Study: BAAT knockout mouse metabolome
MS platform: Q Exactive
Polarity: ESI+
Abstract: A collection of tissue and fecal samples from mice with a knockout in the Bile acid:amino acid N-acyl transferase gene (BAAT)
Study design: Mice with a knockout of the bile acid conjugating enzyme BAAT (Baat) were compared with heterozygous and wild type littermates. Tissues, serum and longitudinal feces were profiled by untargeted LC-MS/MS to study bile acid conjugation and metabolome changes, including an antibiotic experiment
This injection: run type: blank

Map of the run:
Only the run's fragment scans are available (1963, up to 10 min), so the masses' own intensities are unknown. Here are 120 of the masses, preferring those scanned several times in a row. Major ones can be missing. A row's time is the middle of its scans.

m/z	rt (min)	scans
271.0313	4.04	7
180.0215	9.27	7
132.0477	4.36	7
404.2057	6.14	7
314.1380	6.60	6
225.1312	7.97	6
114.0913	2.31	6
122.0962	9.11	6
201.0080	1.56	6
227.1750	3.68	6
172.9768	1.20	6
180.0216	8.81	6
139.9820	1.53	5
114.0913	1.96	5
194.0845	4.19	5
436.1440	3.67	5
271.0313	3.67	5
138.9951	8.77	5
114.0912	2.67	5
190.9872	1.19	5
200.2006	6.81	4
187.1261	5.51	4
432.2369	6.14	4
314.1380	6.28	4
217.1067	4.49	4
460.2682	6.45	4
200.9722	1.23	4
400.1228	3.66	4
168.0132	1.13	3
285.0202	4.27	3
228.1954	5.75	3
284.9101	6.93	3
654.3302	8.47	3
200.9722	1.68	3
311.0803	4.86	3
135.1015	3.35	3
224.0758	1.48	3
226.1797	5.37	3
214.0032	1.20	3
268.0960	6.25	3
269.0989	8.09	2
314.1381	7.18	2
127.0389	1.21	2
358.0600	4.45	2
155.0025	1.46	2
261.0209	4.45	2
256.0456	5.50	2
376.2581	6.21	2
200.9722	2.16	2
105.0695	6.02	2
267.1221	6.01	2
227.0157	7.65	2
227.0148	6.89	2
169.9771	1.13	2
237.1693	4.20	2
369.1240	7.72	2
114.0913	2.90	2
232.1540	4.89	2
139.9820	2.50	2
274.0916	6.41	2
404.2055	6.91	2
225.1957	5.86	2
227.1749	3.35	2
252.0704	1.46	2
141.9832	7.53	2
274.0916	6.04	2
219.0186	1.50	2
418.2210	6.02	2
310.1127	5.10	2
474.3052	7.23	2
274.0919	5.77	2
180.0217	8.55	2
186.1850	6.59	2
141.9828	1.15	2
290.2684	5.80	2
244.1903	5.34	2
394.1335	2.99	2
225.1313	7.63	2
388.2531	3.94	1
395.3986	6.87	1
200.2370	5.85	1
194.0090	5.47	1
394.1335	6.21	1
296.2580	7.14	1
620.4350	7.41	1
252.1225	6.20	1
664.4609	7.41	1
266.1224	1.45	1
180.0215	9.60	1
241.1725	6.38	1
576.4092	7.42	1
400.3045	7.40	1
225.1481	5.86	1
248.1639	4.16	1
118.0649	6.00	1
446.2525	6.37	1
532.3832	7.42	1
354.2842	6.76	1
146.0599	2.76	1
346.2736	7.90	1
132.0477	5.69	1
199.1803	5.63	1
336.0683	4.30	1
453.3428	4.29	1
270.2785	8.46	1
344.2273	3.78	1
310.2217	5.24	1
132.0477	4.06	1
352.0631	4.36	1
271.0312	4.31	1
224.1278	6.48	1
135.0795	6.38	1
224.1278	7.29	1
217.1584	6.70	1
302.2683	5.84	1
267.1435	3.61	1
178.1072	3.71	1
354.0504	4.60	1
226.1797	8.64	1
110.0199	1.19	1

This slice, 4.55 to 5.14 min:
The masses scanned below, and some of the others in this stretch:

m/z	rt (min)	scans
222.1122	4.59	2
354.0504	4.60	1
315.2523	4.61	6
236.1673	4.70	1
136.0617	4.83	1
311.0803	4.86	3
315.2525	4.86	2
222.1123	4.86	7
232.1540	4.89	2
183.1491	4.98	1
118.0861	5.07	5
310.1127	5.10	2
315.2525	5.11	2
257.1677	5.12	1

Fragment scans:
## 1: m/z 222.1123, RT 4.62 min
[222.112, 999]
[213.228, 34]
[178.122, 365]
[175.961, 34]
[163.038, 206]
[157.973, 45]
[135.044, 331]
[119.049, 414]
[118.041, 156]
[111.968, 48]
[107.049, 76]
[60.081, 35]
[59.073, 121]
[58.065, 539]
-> Composition C12H16NO3+; not identified further. Estimated probability 1.00.
Peak formulas, by exact mass: m/z 58.065 C3H8N+; m/z 60.081 C3H10N+; m/z 107.049 C7H7O+; m/z 118.041 C8H6O+•; m/z 119.049 C8H7O+; m/z 135.044 C8H7O2+ (loss of C4H9NO); m/z 163.038 C9H7O3+ (loss of C3H9N); m/z 178.122 C11H16NO+ (loss of CO2); m/z 222.112 C12H16NO3+ (precursor)

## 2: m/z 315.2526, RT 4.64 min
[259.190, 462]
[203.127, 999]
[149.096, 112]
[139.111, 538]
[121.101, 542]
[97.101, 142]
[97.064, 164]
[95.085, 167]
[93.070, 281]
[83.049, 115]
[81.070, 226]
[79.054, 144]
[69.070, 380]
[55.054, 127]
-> [M+H]+ of Dibutyl sebacate (C18H34O4); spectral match. C(CCC)OC(=O)CCCCCCCCC(=O)OCCCC.
Peak formulas, by exact mass: m/z 55.054 C4H7+; m/z 69.070 C5H9+; m/z 79.054 C6H7+; m/z 81.070 C6H9+; m/z 83.049 C5H7O+; m/z 93.070 C7H9+; m/z 95.085 C7H11+; m/z 97.064 C6H9O+; m/z 97.101 C7H13+; m/z 121.101 C9H13+; m/z 139.111 C9H15O+; m/z 149.096 C10H13O+; m/z 203.127 C10H19O4+; m/z 259.190 C14H27O4+ from *OC(=O)CCCCCCCCC(=O)OCCCC

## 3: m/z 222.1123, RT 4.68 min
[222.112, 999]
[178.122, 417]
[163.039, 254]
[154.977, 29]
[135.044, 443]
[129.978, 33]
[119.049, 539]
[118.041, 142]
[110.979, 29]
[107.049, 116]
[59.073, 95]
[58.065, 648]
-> Composition C12H16NO3+; not identified further. Estimated probability 1.00.
Peak formulas, by exact mass: m/z 58.065 C3H8N+; m/z 107.049 C7H7O+; m/z 118.041 C8H6O+•; m/z 119.049 C8H7O+; m/z 135.044 C8H7O2+ (loss of C4H9NO); m/z 163.039 C9H7O3+ (loss of C3H9N); m/z 178.122 C11H16NO+ (loss of CO2); m/z 222.112 C12H16NO3+ (precursor)

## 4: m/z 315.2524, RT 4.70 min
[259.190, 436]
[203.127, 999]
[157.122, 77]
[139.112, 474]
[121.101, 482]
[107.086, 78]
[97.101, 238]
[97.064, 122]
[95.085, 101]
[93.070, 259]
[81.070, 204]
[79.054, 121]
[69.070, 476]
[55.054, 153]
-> C18H34O4, seen as [M+H]+. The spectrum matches Dibutyl sebacate, CCCCOC(=O)CCCCCCCCC(=O)OCCCC (MSI level 2). Compound class: Fatty Acyls.
Peak formulas, by exact mass: m/z 55.054 C4H7+; m/z 69.070 C5H9+; m/z 79.054 C6H7+; m/z 81.070 C6H9+; m/z 93.070 C7H9+; m/z 95.085 C7H11+; m/z 97.064 C6H9O+; m/z 97.101 C7H13+; m/z 107.086 C8H11+; m/z 121.101 C9H13+; m/z 139.112 C9H15O+; m/z 157.122 C9H17O2+ from *CCCCC(=O)OCCCC; m/z 203.127 C10H19O4+; m/z 259.190 C14H27O4+ from *OC(=O)CCCCCCCCC(=O)OCCCC

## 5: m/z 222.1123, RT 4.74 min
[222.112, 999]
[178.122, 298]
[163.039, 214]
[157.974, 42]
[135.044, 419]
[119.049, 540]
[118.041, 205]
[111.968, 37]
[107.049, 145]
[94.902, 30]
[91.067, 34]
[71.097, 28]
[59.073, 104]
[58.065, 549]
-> Composition C12H16NO3+; not identified further. Estimated probability 1.00.
Peak formulas, by exact mass: m/z 58.065 C3H8N+; m/z 107.049 C7H7O+; m/z 118.041 C8H6O+•; m/z 119.049 C8H7O+; m/z 135.044 C8H7O2+ (loss of C4H9NO); m/z 163.039 C9H7O3+ (loss of C3H9N); m/z 178.122 C11H16NO+ (loss of CO2); m/z 222.112 C12H16NO3+ (precursor)

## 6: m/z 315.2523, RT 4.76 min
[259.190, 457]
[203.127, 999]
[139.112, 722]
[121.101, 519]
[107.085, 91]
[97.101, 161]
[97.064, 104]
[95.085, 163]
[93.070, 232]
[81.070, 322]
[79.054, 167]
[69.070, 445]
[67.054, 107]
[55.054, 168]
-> C18H34O4, seen as [M+H]+. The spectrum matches Dibutyl sebacate, CCCCOC(=O)CCCCCCCCC(=O)OCCCC (MSI level 2).
Peak formulas, by exact mass: m/z 55.054 C4H7+; m/z 67.054 C5H7+; m/z 69.070 C5H9+; m/z 79.054 C6H7+; m/z 81.070 C6H9+; m/z 93.070 C7H9+; m/z 95.085 C7H11+; m/z 97.064 C6H9O+; m/z 97.101 C7H13+; m/z 107.085 C8H11+; m/z 121.101 C9H13+; m/z 139.112 C9H15O+; m/z 203.127 C10H19O4+; m/z 259.190 C14H27O4+ from *OC(=O)CCCCCCCCC(=O)OCCCC

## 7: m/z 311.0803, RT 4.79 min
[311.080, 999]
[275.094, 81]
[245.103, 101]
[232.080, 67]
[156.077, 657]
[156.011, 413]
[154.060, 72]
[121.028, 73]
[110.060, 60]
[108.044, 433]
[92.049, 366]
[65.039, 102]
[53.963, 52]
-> [M+H]+, C12H14N4O4S, COc1cc(NS(=O)(=O)c2ccc(N)cc2)nc(OC)n1, Sulfadimethoxine [level 2] The spectrum does not separate it from Sulfadoxine (COc1ncnc(NS(=O)(=O)c2ccc(N)cc2)c1OC).
Peak formulas, by exact mass: m/z 65.039 C5H5+; m/z 92.049 C6H6N+; m/z 108.044 C6H6NO+; m/z 110.060 C6H8NO+; m/z 154.060 C6H8N3O2+; m/z 156.011 C6H6NO2S+; m/z 156.077 C6H10N3O2+; m/z 245.103 C12H13N4O2+ (loss of H2O2S); m/z 311.080 C12H15N4O4S+ (precursor)

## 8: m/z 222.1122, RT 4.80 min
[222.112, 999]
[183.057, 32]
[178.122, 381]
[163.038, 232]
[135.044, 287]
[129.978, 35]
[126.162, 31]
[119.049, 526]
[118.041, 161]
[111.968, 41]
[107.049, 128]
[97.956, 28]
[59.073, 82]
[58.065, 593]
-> Composition C12H16NO3+; not identified further. Estimated probability 1.00.
Peak formulas, by exact mass: m/z 58.065 C3H8N+; m/z 107.049 C7H7O+; m/z 118.041 C8H6O+•; m/z 119.049 C8H7O+; m/z 135.044 C8H7O2+ (loss of C4H9NO); m/z 163.038 C9H7O3+ (loss of C3H9N); m/z 178.122 C11H16NO+ (loss of CO2); m/z 222.112 C12H16NO3+ (precursor)

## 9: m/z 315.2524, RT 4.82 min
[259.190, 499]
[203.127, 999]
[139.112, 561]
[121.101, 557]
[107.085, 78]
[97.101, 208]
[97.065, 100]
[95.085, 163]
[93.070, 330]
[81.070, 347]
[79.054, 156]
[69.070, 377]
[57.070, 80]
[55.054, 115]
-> Putatively Dibutyl sebacate (C18H34O4, [M+H]+): CCCCOC(=O)CCCCCCCCC(=O)OCCCC.
Peak formulas, by exact mass: m/z 55.054 C4H7+; m/z 57.070 C4H9+ from *CCCC; m/z 69.070 C5H9+; m/z 79.054 C6H7+; m/z 81.070 C6H9+; m/z 93.070 C7H9+; m/z 95.085 C7H11+; m/z 97.065 C6H9O+; m/z 97.101 C7H13+; m/z 107.085 C8H11+; m/z 121.101 C9H13+; m/z 139.112 C9H15O+; m/z 203.127 C10H19O4+; m/z 259.190 C14H27O4+ from *OC(=O)CCCCCCCCC(=O)OCCCC

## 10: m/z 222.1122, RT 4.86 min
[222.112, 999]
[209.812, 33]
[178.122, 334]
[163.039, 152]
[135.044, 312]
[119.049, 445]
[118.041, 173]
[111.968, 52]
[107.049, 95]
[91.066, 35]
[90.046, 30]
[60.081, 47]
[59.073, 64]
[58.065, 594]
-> Composition C12H16NO3+; not identified further. Estimated probability 1.00.
Peak formulas, by exact mass: m/z 58.065 C3H8N+; m/z 60.081 C3H10N+; m/z 107.049 C7H7O+; m/z 118.041 C8H6O+•; m/z 119.049 C8H7O+; m/z 135.044 C8H7O2+ (loss of C4H9NO); m/z 163.039 C9H7O3+ (loss of C3H9N); m/z 178.122 C11H16NO+ (loss of CO2); m/z 222.112 C12H16NO3+ (precursor)

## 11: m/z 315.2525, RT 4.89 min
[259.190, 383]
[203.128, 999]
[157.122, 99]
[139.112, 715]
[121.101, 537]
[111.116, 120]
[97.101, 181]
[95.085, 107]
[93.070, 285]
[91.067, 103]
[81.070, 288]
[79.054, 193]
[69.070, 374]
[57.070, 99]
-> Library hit: Dibutyl sebacate; C18H34O4; [M+H]+; C(CCC)OC(=O)CCCCCCCCC(=O)OCCCC. Compound class: Fatty Acyls.
Peak formulas, by exact mass: m/z 57.070 C4H9+ from *CCCC; m/z 69.070 C5H9+; m/z 79.054 C6H7+; m/z 81.070 C6H9+; m/z 93.070 C7H9+; m/z 95.085 C7H11+; m/z 97.101 C7H13+; m/z 111.116 C8H15+; m/z 121.101 C9H13+; m/z 139.112 C9H15O+; m/z 157.122 C9H17O2+ from *CCCCC(=O)OCCCC; m/z 203.128 C10H19O4+; m/z 259.190 C14H27O4+ from *OC(=O)CCCCCCCCC(=O)OCCCC

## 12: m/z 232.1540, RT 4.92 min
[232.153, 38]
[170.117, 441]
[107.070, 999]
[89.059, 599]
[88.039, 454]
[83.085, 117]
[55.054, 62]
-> Composition C11H22NO4+; not identified further. Estimated probability 1.00.
Peak formulas, by exact mass: m/z 55.054 C4H7+; m/z 83.085 C6H11+; m/z 88.039 C3H6NO2+; m/z 89.059 C4H9O2+; m/z 107.070 C4H11O3+; m/z 170.117 C9H16NO2+ (loss of C2H6O2); m/z 232.153 C11H22NO4+ (precursor)

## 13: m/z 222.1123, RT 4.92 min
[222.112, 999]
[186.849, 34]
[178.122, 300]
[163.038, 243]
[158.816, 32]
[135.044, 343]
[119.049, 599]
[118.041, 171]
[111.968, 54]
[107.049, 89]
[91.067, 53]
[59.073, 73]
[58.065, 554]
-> Composition C12H16NO3+; not identified further. Estimated probability 1.00.
Peak formulas, by exact mass: m/z 58.065 C3H8N+; m/z 107.049 C7H7O+; m/z 118.041 C8H6O+•; m/z 119.049 C8H7O+; m/z 135.044 C8H7O2+ (loss of C4H9NO); m/z 163.038 C9H7O3+ (loss of C3H9N); m/z 178.122 C11H16NO+ (loss of CO2); m/z 222.112 C12H16NO3+ (precursor)

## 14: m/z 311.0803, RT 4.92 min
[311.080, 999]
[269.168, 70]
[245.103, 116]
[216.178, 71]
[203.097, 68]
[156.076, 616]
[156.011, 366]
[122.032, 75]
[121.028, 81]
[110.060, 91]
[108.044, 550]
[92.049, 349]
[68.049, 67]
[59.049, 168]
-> Level 3: C12H14N4O4S | [M+H]+ | Sulfadimethoxine or isomer | c1c(NS(=O)(=O)c2ccc(N)cc2)nc(OC)nc1OC Alternative with the same formula: Sulfadoxine (COc1ncnc(NS(=O)(=O)c2ccc(N)cc2)c1OC).
Peak formulas, by exact mass: m/z 68.049 C4H6N+; m/z 92.049 C6H6N+; m/z 108.044 C6H6NO+; m/z 110.060 C6H8NO+; m/z 156.011 C6H6NO2S+; m/z 156.076 C6H10N3O2+; m/z 245.103 C12H13N4O2+ (loss of H2O2S); m/z 311.080 C12H15N4O4S+ (precursor)

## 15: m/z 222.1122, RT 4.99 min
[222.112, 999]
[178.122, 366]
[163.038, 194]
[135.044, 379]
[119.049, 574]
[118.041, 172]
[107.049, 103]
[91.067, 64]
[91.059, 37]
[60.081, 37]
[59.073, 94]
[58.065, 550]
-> Composition C12H16NO3+; not identified further. Estimated probability 1.00.
Peak formulas, by exact mass: m/z 58.065 C3H8N+; m/z 60.081 C3H10N+; m/z 107.049 C7H7O+; m/z 118.041 C8H6O+•; m/z 119.049 C8H7O+; m/z 135.044 C8H7O2+ (loss of C4H9NO); m/z 163.038 C9H7O3+ (loss of C3H9N); m/z 178.122 C11H16NO+ (loss of CO2); m/z 222.112 C12H16NO3+ (precursor)

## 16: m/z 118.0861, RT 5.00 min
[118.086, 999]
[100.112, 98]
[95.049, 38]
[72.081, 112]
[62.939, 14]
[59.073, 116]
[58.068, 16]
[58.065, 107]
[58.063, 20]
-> Composition C5H12NO2+; not identified further. Estimated probability 1.00. Likely class: Carboxylic acids and derivatives.
Peak formulas, by exact mass: m/z 58.065 C3H8N+ (loss of C2H4O2); m/z 72.081 C4H10N+ (loss of CH2O2); m/z 118.086 C5H12NO2+ (precursor)

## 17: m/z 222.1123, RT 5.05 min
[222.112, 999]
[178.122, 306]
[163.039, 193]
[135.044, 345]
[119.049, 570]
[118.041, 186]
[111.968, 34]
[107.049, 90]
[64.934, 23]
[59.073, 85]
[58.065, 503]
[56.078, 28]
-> Composition C12H16NO3+; not identified further. Estimated probability 1.00.
Peak formulas, by exact mass: m/z 58.065 C3H8N+; m/z 107.049 C7H7O+; m/z 118.041 C8H6O+•; m/z 119.049 C8H7O+; m/z 135.044 C8H7O2+ (loss of C4H9NO); m/z 163.039 C9H7O3+ (loss of C3H9N); m/z 178.122 C11H16NO+ (loss of CO2); m/z 222.112 C12H16NO3+ (precursor)

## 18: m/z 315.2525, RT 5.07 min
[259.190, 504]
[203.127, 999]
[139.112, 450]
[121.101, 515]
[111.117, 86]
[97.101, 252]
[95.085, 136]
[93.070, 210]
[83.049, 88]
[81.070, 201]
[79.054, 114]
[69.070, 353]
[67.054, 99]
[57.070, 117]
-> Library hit: Dibutyl sebacate; C18H34O4; [M+H]+; CCCCOC(=O)CCCCCCCCC(=O)OCCCC. Class: Fatty Acyls.
Peak formulas, by exact mass: m/z 57.070 C4H9+ from *CCCC; m/z 67.054 C5H7+; m/z 69.070 C5H9+; m/z 79.054 C6H7+; m/z 81.070 C6H9+; m/z 83.049 C5H7O+; m/z 93.070 C7H9+; m/z 95.085 C7H11+; m/z 97.101 C7H13+; m/z 111.117 C8H15+; m/z 121.101 C9H13+; m/z 139.112 C9H15O+; m/z 203.127 C10H19O4+; m/z 259.190 C14H27O4+ from *OC(=O)CCCCCCCCC(=O)OCCCC

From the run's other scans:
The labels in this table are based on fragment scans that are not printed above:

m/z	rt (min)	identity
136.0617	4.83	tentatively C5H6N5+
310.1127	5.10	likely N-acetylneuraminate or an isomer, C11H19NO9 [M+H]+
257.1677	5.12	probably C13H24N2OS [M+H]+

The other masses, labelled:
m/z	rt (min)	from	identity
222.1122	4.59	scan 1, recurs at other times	C12H16NO3+ (perhaps background, or a peak's tail)
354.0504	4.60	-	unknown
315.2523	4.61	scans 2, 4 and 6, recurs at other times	putatively Dibutyl sebacate, C18H34O4 [M+H]+, usually a lab contaminant (perhaps background, or a peak's tail)
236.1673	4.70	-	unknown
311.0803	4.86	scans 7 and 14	putatively Sulfadimethoxine or an isomer, C12H14N4O4S [M+H]+, often an added standard
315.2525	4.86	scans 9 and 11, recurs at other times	putatively Dibutyl sebacate, C18H34O4 [M+H]+, usually a lab contaminant (perhaps background, or a peak's tail)
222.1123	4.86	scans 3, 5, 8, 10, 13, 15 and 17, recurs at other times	C12H16NO3+ (perhaps background, or a peak's tail)
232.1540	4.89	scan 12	C11H22NO4+
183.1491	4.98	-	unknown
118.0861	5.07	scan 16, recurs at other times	C5H12NO2+ (perhaps background, or a peak's tail)
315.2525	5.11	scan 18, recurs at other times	putatively Dibutyl sebacate, C18H34O4 [M+H]+, usually a lab contaminant (perhaps background, or a peak's tail)